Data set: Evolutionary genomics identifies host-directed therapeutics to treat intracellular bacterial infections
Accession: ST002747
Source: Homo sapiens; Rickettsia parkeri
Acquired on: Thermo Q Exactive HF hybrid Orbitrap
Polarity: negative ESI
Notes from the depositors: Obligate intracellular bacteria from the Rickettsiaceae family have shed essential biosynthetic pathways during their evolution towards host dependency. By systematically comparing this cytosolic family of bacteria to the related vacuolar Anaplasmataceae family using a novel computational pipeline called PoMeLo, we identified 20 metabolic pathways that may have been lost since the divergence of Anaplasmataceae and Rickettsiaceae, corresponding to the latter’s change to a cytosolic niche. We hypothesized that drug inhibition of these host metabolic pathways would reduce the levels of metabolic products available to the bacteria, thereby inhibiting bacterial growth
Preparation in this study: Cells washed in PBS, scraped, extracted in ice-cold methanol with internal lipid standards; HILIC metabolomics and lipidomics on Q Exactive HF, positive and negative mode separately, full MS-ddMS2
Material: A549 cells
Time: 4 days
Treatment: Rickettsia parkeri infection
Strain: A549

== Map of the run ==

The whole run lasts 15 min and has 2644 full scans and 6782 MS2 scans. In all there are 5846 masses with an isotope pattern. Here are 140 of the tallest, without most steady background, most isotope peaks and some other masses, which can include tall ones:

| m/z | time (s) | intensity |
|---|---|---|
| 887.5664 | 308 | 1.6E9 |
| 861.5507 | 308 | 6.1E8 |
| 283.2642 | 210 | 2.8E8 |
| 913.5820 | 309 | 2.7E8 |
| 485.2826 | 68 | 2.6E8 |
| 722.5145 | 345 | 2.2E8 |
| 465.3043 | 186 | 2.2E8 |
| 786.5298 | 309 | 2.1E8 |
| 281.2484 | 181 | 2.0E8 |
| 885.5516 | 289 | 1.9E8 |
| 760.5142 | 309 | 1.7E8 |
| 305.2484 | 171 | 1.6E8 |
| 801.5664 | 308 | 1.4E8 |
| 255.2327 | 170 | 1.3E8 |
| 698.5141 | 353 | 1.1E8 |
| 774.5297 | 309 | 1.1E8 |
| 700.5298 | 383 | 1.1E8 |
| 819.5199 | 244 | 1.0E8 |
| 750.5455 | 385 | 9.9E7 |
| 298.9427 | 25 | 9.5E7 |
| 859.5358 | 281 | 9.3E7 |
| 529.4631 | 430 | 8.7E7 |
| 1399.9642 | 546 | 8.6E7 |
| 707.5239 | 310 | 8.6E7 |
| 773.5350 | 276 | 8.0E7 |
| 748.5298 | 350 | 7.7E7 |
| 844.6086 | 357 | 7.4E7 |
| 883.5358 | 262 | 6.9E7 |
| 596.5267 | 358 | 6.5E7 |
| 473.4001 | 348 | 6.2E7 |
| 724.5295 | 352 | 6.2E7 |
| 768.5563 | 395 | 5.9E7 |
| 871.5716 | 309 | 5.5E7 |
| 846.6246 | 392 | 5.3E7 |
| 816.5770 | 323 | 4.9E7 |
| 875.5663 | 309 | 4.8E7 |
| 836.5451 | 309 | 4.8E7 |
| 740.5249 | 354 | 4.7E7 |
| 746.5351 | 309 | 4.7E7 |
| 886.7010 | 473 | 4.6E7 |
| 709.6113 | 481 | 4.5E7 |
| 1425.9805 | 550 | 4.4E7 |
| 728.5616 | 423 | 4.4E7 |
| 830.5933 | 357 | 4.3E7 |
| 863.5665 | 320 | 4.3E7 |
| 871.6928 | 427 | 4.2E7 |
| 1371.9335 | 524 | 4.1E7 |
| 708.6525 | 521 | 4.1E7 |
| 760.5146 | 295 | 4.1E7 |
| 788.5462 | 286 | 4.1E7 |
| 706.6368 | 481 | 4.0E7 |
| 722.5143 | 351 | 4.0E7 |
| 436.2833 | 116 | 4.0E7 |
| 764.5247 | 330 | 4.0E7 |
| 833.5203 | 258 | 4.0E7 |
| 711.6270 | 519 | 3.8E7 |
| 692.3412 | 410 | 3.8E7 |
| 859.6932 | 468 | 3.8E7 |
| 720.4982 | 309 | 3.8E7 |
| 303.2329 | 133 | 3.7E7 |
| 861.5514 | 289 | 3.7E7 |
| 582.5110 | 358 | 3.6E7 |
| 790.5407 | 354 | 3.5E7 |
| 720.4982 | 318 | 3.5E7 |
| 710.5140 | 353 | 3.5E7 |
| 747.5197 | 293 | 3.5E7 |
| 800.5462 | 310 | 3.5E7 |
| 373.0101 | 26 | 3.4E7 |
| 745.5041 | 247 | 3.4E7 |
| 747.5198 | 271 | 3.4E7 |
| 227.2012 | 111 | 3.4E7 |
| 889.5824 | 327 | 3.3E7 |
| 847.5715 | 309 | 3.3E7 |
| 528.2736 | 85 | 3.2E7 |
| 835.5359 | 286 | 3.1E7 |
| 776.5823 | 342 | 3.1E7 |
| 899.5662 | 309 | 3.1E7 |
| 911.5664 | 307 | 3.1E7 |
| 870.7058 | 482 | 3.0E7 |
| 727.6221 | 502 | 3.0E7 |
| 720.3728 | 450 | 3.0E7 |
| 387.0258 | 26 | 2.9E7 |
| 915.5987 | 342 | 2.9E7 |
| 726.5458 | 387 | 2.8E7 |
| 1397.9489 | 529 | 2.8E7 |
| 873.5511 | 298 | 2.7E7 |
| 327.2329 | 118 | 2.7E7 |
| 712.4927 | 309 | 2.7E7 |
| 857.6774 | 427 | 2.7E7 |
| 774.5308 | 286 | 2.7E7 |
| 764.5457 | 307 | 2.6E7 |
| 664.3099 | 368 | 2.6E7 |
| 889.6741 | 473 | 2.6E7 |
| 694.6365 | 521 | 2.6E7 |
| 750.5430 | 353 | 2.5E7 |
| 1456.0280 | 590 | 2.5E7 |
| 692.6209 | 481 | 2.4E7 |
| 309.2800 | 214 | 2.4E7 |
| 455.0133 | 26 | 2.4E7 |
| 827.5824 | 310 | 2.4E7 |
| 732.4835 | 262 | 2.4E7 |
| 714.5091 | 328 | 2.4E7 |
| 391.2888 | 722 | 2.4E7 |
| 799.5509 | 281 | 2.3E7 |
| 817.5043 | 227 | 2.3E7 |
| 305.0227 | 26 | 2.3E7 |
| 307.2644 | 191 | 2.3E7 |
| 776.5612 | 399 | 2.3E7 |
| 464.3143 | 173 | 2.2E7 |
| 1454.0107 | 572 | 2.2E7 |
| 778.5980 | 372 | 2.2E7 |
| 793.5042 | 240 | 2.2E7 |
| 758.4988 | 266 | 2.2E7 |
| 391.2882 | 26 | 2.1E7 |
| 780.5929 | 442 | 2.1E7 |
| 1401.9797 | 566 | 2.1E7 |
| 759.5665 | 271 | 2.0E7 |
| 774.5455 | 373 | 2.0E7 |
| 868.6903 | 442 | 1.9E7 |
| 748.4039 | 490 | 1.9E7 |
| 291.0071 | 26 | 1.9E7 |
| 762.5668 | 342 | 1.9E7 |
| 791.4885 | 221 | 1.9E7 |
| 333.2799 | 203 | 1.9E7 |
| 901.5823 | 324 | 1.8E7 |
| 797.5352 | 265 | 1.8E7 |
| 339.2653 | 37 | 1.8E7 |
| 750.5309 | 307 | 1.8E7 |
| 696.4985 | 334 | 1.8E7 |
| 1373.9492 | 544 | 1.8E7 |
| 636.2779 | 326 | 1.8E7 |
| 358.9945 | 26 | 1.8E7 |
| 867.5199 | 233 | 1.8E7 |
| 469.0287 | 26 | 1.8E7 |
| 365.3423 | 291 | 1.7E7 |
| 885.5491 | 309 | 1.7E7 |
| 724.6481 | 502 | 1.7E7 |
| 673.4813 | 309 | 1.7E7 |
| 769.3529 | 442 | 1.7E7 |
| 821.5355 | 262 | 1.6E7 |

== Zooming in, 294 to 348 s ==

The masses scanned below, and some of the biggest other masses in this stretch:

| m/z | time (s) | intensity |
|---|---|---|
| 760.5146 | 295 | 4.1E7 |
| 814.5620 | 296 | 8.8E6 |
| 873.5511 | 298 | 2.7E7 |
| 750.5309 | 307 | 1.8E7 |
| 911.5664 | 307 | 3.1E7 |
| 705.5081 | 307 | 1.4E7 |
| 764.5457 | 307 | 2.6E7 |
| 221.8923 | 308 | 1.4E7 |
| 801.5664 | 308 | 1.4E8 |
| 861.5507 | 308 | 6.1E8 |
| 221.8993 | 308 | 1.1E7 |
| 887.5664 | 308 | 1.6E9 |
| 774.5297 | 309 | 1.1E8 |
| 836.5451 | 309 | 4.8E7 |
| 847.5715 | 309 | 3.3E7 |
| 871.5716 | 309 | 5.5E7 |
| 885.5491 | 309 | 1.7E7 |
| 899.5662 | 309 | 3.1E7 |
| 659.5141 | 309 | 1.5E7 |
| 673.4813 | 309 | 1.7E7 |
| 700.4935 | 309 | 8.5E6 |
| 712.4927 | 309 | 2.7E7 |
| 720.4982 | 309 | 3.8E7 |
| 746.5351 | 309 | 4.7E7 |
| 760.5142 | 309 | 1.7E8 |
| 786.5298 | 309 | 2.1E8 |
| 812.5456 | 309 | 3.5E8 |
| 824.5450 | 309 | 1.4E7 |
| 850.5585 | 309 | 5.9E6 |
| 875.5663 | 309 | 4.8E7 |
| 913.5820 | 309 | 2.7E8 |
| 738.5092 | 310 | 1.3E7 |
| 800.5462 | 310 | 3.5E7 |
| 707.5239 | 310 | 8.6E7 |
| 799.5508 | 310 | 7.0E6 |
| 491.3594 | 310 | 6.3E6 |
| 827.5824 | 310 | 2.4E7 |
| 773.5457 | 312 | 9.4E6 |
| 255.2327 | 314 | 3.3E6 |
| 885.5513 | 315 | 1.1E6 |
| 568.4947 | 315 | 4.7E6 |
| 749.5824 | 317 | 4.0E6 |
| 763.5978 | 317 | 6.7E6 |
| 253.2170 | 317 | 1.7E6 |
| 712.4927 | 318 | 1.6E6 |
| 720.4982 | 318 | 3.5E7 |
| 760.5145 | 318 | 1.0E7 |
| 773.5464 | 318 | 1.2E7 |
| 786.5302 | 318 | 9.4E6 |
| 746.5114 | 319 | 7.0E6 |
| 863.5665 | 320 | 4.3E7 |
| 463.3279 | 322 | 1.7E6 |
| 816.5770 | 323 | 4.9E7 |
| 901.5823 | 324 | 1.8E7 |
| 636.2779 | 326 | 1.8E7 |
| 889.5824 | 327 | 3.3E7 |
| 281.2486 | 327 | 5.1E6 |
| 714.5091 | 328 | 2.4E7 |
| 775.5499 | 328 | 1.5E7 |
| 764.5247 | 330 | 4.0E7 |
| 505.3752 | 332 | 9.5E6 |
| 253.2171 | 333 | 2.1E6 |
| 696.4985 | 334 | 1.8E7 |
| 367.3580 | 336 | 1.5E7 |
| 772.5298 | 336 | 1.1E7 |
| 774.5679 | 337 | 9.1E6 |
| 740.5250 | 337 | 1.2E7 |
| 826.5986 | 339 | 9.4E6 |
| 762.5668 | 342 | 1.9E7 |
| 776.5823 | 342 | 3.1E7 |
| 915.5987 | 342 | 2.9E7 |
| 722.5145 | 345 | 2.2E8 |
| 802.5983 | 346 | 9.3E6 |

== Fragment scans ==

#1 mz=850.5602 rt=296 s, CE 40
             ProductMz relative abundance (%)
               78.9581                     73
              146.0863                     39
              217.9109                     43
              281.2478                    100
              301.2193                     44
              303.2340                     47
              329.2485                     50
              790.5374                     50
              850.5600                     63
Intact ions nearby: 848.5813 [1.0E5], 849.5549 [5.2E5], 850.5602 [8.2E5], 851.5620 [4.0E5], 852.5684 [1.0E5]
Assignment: Probably PC 38:6, C46H80NO8P, as [M+HCOO]-.
Peak assignments: m/z 78.9581 O3P-; m/z 281.2478 C18H33O2-; m/z 329.2485 C22H33O2-; m/z 790.5374 C45H77NO8P- (C2H4O2 lost); m/z 850.5600 precursor

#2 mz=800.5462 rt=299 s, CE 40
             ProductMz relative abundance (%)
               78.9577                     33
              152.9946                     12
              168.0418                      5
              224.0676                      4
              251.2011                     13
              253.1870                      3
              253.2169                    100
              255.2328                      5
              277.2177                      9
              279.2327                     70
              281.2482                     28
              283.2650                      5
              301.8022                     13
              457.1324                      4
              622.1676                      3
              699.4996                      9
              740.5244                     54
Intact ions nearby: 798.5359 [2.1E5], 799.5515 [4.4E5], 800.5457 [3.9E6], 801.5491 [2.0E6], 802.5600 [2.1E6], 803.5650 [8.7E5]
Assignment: PC 16:1_18:2, C42H78NO8P, [M+HCOO]-; phosphatidylcholine by its class-specific fragments.
Peak assignments: m/z 251.2011 C16H27O2-; m/z 253.2169 C16H29O2-; m/z 255.2328 C16H31O2-; m/z 277.2177 C18H29O2-; m/z 279.2327 C18H31O2-; m/z 281.2482 C18H33O2-; m/z 740.5244 C41H75NO8P- (C2H4O2 lost)

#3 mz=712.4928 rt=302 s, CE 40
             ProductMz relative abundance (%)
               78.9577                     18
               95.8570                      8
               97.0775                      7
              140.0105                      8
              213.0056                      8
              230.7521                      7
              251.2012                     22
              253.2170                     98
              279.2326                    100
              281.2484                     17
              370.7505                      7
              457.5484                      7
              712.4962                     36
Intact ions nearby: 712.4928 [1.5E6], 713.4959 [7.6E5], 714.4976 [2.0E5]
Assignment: Level 3: PE 16:1_18:2 | C39H72NO8P | [M-H]-.
Peak assignments: m/z 251.2012 C16H27O2-; m/z 253.2170 C16H29O2-; m/z 279.2326 C18H31O2-; m/z 281.2484 C18H33O2-; m/z 712.4962 precursor

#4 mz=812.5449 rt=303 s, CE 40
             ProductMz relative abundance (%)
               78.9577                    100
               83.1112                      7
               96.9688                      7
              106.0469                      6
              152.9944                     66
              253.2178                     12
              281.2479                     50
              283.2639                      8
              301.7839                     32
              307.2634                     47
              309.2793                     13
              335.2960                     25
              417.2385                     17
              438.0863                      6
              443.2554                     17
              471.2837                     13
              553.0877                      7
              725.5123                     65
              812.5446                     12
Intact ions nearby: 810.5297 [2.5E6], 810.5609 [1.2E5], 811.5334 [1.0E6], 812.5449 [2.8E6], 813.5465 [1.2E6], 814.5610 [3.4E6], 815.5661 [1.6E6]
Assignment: Lipid: PS 18:1_20:2 (C44H80NO10P, [M-H]-). Double-bond positions are not determined.
Peak assignments: m/z 96.9688 H2O4P-; m/z 253.2178 C16H29O2-; m/z 281.2479 C18H33O2-; m/z 283.2639 C18H35O2-; m/z 307.2634 C20H35O2-; m/z 309.2793 C20H37O2-; m/z 335.2960 C22H39O2-; m/z 443.2554 C23H40O6P-; m/z 725.5123 C41H74O8P- (C3H5NO2 lost); m/z 812.5446 precursor

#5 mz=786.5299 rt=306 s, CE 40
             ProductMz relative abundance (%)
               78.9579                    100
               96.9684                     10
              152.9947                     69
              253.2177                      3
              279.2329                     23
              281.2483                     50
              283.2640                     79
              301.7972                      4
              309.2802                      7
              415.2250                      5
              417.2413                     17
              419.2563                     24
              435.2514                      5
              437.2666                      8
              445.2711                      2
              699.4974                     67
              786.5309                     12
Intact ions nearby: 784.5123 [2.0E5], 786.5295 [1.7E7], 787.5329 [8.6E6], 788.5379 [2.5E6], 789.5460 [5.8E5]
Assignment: Lipid: PS 36:2 (C42H78NO10P, [M-H]-).
Peak assignments: m/z 152.9947 C3H6O5P-; m/z 279.2329 C18H31O2-; m/z 281.2483 C18H33O2-; m/z 283.2640 C18H35O2-; m/z 309.2802 C20H37O2-; m/z 415.2250 C21H36O6P-; m/z 417.2413 C21H38O6P-; m/z 419.2563 C21H40O6P-; m/z 435.2514 C21H40O7P-; m/z 437.2666 C21H42O7P-; m/z 699.4974 C39H72O8P- (C3H5NO2 lost); m/z 786.5309 precursor

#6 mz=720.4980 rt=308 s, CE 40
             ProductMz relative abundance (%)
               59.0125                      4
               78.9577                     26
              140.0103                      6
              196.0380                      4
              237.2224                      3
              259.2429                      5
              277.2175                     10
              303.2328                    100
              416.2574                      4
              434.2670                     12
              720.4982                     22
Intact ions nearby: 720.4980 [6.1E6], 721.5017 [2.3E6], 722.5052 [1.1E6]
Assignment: A weak lead: PE O-36:6, C41H72NO7P, [M-H]-.
Peak assignments: m/z 259.2429 C19H31-; m/z 277.2175 C18H29O2-; m/z 303.2328 C20H31O2-; m/z 434.2670 C21H41NO6P-; m/z 720.4982 precursor

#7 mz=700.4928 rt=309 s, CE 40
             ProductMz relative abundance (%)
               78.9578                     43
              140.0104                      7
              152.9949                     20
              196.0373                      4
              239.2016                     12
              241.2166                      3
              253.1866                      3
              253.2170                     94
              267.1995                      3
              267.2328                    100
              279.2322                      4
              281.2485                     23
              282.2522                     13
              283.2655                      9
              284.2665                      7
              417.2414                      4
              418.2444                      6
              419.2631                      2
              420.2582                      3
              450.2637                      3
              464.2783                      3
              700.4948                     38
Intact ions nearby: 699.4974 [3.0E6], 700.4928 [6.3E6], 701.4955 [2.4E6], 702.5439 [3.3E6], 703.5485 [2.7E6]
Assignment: Level 3: PE 16:1_17:1 | C38H72NO8P | [M-H]-.
Peak assignments: m/z 152.9949 C3H6O5P-; m/z 196.0373 C5H11NO5P-; m/z 239.2016 C15H27O2-; m/z 253.2170 C16H29O2-; m/z 267.2328 C17H31O2-; m/z 281.2485 C18H33O2-; m/z 700.4948 precursor

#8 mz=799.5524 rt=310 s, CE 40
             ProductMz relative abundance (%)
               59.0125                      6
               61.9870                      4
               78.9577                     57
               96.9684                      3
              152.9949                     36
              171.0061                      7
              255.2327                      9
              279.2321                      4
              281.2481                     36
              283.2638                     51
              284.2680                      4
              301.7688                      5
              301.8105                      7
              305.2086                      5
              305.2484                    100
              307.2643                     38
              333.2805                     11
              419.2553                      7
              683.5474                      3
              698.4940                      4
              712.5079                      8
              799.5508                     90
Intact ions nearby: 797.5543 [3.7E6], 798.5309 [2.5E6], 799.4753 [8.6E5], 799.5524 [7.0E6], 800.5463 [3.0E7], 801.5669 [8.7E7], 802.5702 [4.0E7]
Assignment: PG 38:3, C44H81O10P, [M-H]-; phosphatidylglycerol (or its isomer BMP) by its class-specific fragments. Sum composition; the individual chains are not resolved.
Peak assignments: m/z 152.9949 C3H6O5P-; m/z 171.0061 C3H8O6P-; m/z 255.2327 C16H31O2-; m/z 281.2481 C18H33O2-; m/z 283.2638 C18H35O2-; m/z 305.2484 C20H33O2-; m/z 307.2643 C20H35O2-; m/z 419.2553 C21H40O6P-; m/z 799.5508 precursor

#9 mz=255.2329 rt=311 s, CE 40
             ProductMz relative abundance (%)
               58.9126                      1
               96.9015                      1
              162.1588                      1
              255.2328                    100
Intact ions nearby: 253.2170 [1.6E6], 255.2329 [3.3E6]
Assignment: Tentative composition C16H31O2-. A better scan would help confirm this.

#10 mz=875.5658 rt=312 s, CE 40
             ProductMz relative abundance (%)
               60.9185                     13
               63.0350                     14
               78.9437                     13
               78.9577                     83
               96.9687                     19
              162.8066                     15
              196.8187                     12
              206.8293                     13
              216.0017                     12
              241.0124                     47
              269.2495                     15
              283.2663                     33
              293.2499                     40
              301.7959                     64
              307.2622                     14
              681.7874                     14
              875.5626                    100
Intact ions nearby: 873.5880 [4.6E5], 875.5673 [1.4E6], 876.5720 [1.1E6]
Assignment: Tentative composition C46H84O13P-.

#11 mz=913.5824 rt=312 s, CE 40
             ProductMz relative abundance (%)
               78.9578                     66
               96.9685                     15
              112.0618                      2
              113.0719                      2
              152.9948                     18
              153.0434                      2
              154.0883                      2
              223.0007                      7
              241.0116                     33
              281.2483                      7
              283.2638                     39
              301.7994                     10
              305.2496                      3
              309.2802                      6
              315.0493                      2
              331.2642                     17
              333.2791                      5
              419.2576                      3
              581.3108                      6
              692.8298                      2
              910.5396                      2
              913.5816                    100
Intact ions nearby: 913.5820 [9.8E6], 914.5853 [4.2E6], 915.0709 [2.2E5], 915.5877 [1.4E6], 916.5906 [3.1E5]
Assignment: Level 3: PI 18:0_22:4 | C49H87O13P | [M-H]-. Chain lengths come from the fragments; sn-positions and double-bond positions are open.
Peak assignments: m/z 96.9685 H2O4P-; m/z 152.9948 C3H6O5P-; m/z 223.0007 C6H8O7P-; m/z 241.0116 C6H10O8P-; m/z 281.2483 C18H33O2-; m/z 283.2638 C18H35O2-; m/z 309.2802 C20H37O2-; m/z 331.2642 C22H35O2-; m/z 333.2791 C22H37O2-; m/z 419.2576 C28H35O3-; m/z 913.5816 precursor

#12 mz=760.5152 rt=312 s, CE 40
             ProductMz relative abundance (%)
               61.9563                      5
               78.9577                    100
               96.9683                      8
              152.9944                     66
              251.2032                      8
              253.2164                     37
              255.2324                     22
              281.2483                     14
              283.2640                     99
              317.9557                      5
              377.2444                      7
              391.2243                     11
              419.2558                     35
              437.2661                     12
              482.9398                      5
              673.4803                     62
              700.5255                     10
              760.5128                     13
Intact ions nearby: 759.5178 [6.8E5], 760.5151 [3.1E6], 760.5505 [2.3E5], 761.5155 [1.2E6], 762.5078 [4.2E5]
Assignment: Comes out with scan 7, and together they fit one molecule, C38H72NO8P, as [M-H]- there and [M+CH3COO]- here. From this scan alone: Lipid: PS 34:1 (C40H76NO10P, [M-H]-). Sum composition; the individual chains are not resolved.
Peak assignments: m/z 253.2164 C16H29O2-; m/z 255.2324 C16H31O2-; m/z 281.2483 C18H33O2-; m/z 283.2640 C18H35O2-; m/z 391.2243 C19H36O6P-; m/z 419.2558 C21H40O6P-; m/z 437.2661 C21H42O7P-; m/z 673.4803 C37H70O8P- (C3H5NO2 lost); m/z 760.5128 precursor

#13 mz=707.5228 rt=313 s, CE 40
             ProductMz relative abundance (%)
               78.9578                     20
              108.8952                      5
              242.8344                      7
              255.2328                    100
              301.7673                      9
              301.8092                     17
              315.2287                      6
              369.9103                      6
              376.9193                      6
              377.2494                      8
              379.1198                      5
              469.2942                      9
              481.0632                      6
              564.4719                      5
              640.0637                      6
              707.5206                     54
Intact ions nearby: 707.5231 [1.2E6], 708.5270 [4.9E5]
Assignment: Candidate ion formulas, none certain: C40H71N2O8- 0.37. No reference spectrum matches.

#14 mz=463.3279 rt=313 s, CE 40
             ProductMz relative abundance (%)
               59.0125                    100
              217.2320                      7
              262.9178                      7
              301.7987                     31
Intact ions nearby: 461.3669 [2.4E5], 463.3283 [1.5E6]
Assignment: Tentative composition C24H47O8-.

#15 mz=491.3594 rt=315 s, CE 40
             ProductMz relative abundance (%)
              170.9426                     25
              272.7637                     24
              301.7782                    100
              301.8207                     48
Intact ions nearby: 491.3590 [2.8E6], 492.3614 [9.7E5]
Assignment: Tentative composition C26H51O8-. A better scan would help confirm this. Some main peaks are unassigned, so the spectrum may be mixed.

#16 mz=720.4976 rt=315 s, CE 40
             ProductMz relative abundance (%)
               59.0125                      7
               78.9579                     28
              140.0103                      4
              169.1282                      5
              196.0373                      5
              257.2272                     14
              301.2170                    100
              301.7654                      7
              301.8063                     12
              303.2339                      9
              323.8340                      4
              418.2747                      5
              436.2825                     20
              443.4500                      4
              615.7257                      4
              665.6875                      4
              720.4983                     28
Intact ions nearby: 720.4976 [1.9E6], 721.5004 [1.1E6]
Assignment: Probably PE 36:4, C41H74NO8P, as [M-H-H2O]-. Another ion of the same compound would help confirm this.
Peak assignments: m/z 196.0373 C5H11NO5P-; m/z 257.2272 C19H29-; m/z 301.2170 C20H29O2-; m/z 436.2825 C21H43NO6P-; m/z 720.4983 precursor

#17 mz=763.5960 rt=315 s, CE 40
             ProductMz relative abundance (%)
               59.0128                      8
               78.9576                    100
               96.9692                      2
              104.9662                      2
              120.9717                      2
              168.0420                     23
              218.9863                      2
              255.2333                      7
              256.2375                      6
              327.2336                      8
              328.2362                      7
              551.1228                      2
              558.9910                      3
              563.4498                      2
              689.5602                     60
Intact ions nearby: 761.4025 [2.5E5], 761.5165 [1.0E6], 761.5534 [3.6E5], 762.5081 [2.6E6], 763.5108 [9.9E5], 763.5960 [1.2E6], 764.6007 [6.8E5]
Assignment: Ion formula C41H84N2O8P-; adduct and structure open.

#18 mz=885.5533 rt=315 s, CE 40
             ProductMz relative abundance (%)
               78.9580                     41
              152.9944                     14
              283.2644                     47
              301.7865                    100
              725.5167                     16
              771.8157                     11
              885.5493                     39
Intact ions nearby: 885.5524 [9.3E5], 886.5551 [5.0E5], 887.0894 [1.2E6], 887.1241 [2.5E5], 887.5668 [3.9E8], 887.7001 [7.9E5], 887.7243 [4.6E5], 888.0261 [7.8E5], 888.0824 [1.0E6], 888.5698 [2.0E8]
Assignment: Tentative composition C47H82O13P-.

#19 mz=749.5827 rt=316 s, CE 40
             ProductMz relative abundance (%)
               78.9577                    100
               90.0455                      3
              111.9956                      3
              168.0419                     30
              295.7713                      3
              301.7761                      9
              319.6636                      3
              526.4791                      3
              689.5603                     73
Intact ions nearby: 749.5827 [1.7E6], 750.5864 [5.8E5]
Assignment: [M+HCOO]- of SM 34:0;O2, C39H81N2O6P (rule-based lipid annotation). Only the total of carbons and double bonds is known.
Peak assignments: m/z 168.0419 C4H11NO4P-; m/z 689.5603 C38H78N2O6P- (C2H4O2 lost)

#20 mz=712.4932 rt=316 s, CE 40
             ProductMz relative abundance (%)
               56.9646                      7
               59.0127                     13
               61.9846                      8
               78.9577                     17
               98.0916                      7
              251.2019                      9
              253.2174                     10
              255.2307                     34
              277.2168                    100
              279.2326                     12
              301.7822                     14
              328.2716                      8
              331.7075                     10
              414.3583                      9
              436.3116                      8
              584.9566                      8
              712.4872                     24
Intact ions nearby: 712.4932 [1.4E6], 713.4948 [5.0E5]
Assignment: Probably PE 34:3, C39H72NO8P, as [M-H]-. A better scan would help confirm this.
Peak assignments: m/z 251.2019 C16H27O2-; m/z 253.2174 C16H29O2-; m/z 277.2168 C18H29O2-; m/z 279.2326 C18H31O2-; m/z 414.3583 C24H48NO4-; m/z 712.4872 precursor

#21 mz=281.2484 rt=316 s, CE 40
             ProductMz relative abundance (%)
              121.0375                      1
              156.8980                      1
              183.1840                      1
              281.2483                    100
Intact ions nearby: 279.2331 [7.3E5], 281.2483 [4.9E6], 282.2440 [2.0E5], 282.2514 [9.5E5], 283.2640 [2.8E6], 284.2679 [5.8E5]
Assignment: Ion formula C18H33O2-; adduct and structure open. A better scan would help confirm this.

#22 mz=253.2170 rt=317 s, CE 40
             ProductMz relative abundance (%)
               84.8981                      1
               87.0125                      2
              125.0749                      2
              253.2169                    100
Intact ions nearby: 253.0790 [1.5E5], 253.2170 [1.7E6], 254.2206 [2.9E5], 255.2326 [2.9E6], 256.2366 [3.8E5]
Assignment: Tentative composition C16H29O2-. A better scan would help confirm this.

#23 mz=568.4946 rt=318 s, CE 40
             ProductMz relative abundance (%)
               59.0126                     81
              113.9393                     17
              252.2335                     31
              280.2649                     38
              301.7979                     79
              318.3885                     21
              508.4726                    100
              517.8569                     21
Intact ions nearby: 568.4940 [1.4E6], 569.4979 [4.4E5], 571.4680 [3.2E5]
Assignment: Ion formula C34H66NO5-; adduct and structure open. A better scan would help confirm this.

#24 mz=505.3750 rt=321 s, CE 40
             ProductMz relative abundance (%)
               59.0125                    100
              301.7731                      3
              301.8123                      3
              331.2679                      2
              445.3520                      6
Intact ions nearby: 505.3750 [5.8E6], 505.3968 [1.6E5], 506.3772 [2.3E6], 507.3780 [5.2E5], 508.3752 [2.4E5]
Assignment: Tentative composition C27H53O8-. A better scan would help confirm this.

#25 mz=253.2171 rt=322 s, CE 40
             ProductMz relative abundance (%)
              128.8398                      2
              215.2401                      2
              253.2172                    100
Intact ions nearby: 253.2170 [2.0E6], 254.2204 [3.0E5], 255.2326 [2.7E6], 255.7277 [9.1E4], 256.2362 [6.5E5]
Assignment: Tentative composition C16H29O2-. A better scan would help confirm this.

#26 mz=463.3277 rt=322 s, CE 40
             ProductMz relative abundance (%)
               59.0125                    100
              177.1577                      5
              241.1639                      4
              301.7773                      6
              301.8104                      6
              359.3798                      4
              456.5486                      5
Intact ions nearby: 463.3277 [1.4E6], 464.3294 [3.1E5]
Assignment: Tentative composition C24H47O8-. A better scan would help confirm this.

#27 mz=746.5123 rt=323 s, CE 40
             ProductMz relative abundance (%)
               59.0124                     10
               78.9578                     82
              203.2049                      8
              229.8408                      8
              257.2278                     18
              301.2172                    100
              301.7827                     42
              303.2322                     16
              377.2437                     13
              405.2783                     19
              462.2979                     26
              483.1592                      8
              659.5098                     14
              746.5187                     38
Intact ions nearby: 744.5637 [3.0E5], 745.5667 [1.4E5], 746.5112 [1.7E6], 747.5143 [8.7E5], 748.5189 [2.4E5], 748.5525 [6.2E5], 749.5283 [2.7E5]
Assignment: C43H73NO7P-; most likely C43H74NO7P as [M-H]-. No structure assigned.
Peak assignments: m/z 257.2278 C19H29-; m/z 301.2172 C20H29O2-; m/z 303.2322 C20H31O2-; m/z 405.2783 C28H37O2-; m/z 462.2979 C23H45NO6P-; m/z 746.5187 precursor

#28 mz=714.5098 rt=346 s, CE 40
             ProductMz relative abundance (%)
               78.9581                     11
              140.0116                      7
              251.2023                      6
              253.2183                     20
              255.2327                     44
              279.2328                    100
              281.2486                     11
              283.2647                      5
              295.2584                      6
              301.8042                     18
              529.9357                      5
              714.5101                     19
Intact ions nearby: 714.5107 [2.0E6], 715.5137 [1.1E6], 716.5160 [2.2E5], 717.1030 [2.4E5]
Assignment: Lipid: PE 16:0_18:2 (C39H74NO8P, [M-H]-).
Peak assignments: m/z 78.9581 O3P-; m/z 140.0116 C2H7NO4P-; m/z 251.2023 C16H27O2-; m/z 255.2327 C16H31O2-; m/z 279.2328 C18H31O2-; m/z 281.2486 C18H33O2-; m/z 283.2647 C18H35O2-; m/z 714.5101 precursor

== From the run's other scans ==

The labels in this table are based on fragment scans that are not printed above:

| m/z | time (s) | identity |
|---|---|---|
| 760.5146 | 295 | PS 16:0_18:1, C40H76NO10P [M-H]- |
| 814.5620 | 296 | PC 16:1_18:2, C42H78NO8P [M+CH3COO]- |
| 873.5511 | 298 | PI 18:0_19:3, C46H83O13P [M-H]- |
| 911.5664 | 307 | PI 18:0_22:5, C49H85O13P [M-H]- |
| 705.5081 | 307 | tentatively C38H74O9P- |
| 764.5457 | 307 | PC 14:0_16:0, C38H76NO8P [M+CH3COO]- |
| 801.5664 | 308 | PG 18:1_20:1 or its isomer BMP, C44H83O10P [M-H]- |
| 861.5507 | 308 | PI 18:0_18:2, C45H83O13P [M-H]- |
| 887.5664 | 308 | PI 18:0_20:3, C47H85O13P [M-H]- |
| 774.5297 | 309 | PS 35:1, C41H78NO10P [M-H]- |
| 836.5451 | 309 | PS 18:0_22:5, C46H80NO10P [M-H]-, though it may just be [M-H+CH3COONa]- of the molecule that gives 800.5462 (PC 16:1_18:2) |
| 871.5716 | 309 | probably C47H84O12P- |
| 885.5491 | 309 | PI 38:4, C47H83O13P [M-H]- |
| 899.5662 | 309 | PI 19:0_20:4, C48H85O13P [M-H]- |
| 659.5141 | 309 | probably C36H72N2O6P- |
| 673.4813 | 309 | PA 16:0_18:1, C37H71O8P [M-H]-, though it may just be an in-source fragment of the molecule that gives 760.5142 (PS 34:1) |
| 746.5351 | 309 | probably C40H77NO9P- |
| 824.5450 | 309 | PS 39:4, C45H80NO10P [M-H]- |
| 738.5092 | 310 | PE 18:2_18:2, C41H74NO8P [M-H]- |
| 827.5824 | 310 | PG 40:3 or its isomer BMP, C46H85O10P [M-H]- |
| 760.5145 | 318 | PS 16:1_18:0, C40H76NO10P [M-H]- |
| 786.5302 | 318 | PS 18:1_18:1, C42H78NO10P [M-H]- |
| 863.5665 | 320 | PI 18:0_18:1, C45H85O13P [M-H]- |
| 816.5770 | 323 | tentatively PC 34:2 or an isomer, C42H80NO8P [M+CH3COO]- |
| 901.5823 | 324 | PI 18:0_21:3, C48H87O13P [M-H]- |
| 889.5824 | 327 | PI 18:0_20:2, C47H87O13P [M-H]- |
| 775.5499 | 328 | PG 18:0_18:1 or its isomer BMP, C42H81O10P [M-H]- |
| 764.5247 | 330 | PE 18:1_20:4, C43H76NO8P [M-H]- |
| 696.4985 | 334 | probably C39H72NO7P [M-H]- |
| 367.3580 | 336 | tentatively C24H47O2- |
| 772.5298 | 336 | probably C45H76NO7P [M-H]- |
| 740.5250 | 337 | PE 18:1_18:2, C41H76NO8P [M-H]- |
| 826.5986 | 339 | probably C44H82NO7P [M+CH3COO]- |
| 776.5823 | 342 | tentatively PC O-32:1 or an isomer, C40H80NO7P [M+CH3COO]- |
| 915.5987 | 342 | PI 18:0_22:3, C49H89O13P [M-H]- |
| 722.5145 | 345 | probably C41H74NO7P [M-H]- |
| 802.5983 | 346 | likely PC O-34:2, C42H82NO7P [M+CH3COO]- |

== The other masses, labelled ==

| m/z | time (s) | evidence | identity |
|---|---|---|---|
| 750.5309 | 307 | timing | probably [M+HCOO]- of the molecule that gives 764.5457 (PC 14:0_16:0) |
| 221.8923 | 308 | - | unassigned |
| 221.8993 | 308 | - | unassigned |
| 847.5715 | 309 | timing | probably [M+HCOO]- of the molecule that gives 801.5664 (PG 18:1_20:1 or its isomer BMP) |
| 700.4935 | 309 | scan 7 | PE 16:1_17:1, C38H72NO8P [M-H]- |
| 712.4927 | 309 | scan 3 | PE 16:1_18:2, C39H72NO8P [M-H]- |
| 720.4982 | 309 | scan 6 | tentatively PE O-36:6, C41H72NO7P [M-H]- |
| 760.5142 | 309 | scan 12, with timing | PS 34:1, C40H76NO10P [M-H]-, though it may just be [M+CH3COO]- of the molecule that gives 700.4935 (PE 16:1_17:1) |
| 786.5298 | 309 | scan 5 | PS 36:2, C42H78NO10P [M-H]- |
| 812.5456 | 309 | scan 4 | PS 18:1_20:2, C44H80NO10P [M-H]- |
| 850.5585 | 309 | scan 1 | likely PC 38:6, C46H80NO8P [M+HCOO]- |
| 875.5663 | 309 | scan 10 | tentatively C46H84O13P- |
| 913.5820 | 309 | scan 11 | PI 18:0_22:4, C49H87O13P [M-H]- |
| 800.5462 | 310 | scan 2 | PC 16:1_18:2, C42H78NO8P [M+HCOO]- |
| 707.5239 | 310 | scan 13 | unassigned |
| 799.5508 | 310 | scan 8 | PG 38:3 or its isomer BMP, C44H81O10P [M-H]- |
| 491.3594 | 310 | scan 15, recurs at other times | tentatively C26H51O8- (the spectrum may be mixed) (perhaps background, or a peak's tail) |
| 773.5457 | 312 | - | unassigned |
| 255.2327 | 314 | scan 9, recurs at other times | tentatively C16H31O2- (perhaps background, or a peak's tail) |
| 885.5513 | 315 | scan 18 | tentatively C47H82O13P- |
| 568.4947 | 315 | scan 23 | probably C34H66NO5- |
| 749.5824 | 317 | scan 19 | SM 34:0;O2, C39H81N2O6P [M+HCOO]- |
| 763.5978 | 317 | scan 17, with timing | probably [M+CH3COO]- of the molecule that gives 749.5824 (SM 34:0;O2) |
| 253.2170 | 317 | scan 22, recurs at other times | tentatively C16H29O2- (perhaps background, or a peak's tail) |
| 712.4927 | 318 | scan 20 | likely PE 34:3, C39H72NO8P [M-H]- |
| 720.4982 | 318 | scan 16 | likely PE 36:4, C41H74NO8P [M-H-H2O]- |
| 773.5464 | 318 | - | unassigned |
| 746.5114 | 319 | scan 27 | probably C43H74NO7P [M-H]- |
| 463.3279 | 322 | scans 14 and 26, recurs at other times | tentatively C24H47O8- (perhaps background, or a peak's tail) |
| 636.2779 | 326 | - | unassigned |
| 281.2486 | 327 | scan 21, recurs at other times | probably C18H33O2- (perhaps background, or a peak's tail) |
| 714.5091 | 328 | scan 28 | PE 16:0_18:2, C39H74NO8P [M-H]- |
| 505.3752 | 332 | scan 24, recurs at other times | tentatively C27H53O8- (perhaps background, or a peak's tail) |
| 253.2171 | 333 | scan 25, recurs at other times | tentatively C16H29O2- (perhaps background, or a peak's tail) |
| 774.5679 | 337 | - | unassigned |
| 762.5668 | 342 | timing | probably [M+HCOO]- of the molecule that gives 776.5823 (tentatively PC O-32:1 or an isomer) |

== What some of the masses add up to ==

- At 307 s, 2 masses probably come from one molecule, PC 14:0_16:0 (C38H76NO8P): 764.5457 [M+CH3COO]- and 750.5309 [M+HCOO]-.
- At 308 s, 2 masses probably come from one molecule, PG 18:1_20:1 or its isomer BMP (C44H83O10P): 801.5664 [M-H]- and 847.5715 [M+HCOO]-.
- At 317 s, 2 masses probably come from one molecule, SM 34:0;O2 (C39H81N2O6P): 749.5824 [M+HCOO]- and 763.5978 [M+CH3COO]-.
- At 342 s, 2 masses probably come from one molecule, tentatively PC O-32:1 or an isomer (C40H80NO7P): 776.5823 [M+CH3COO]- and 762.5668 [M+HCOO]-.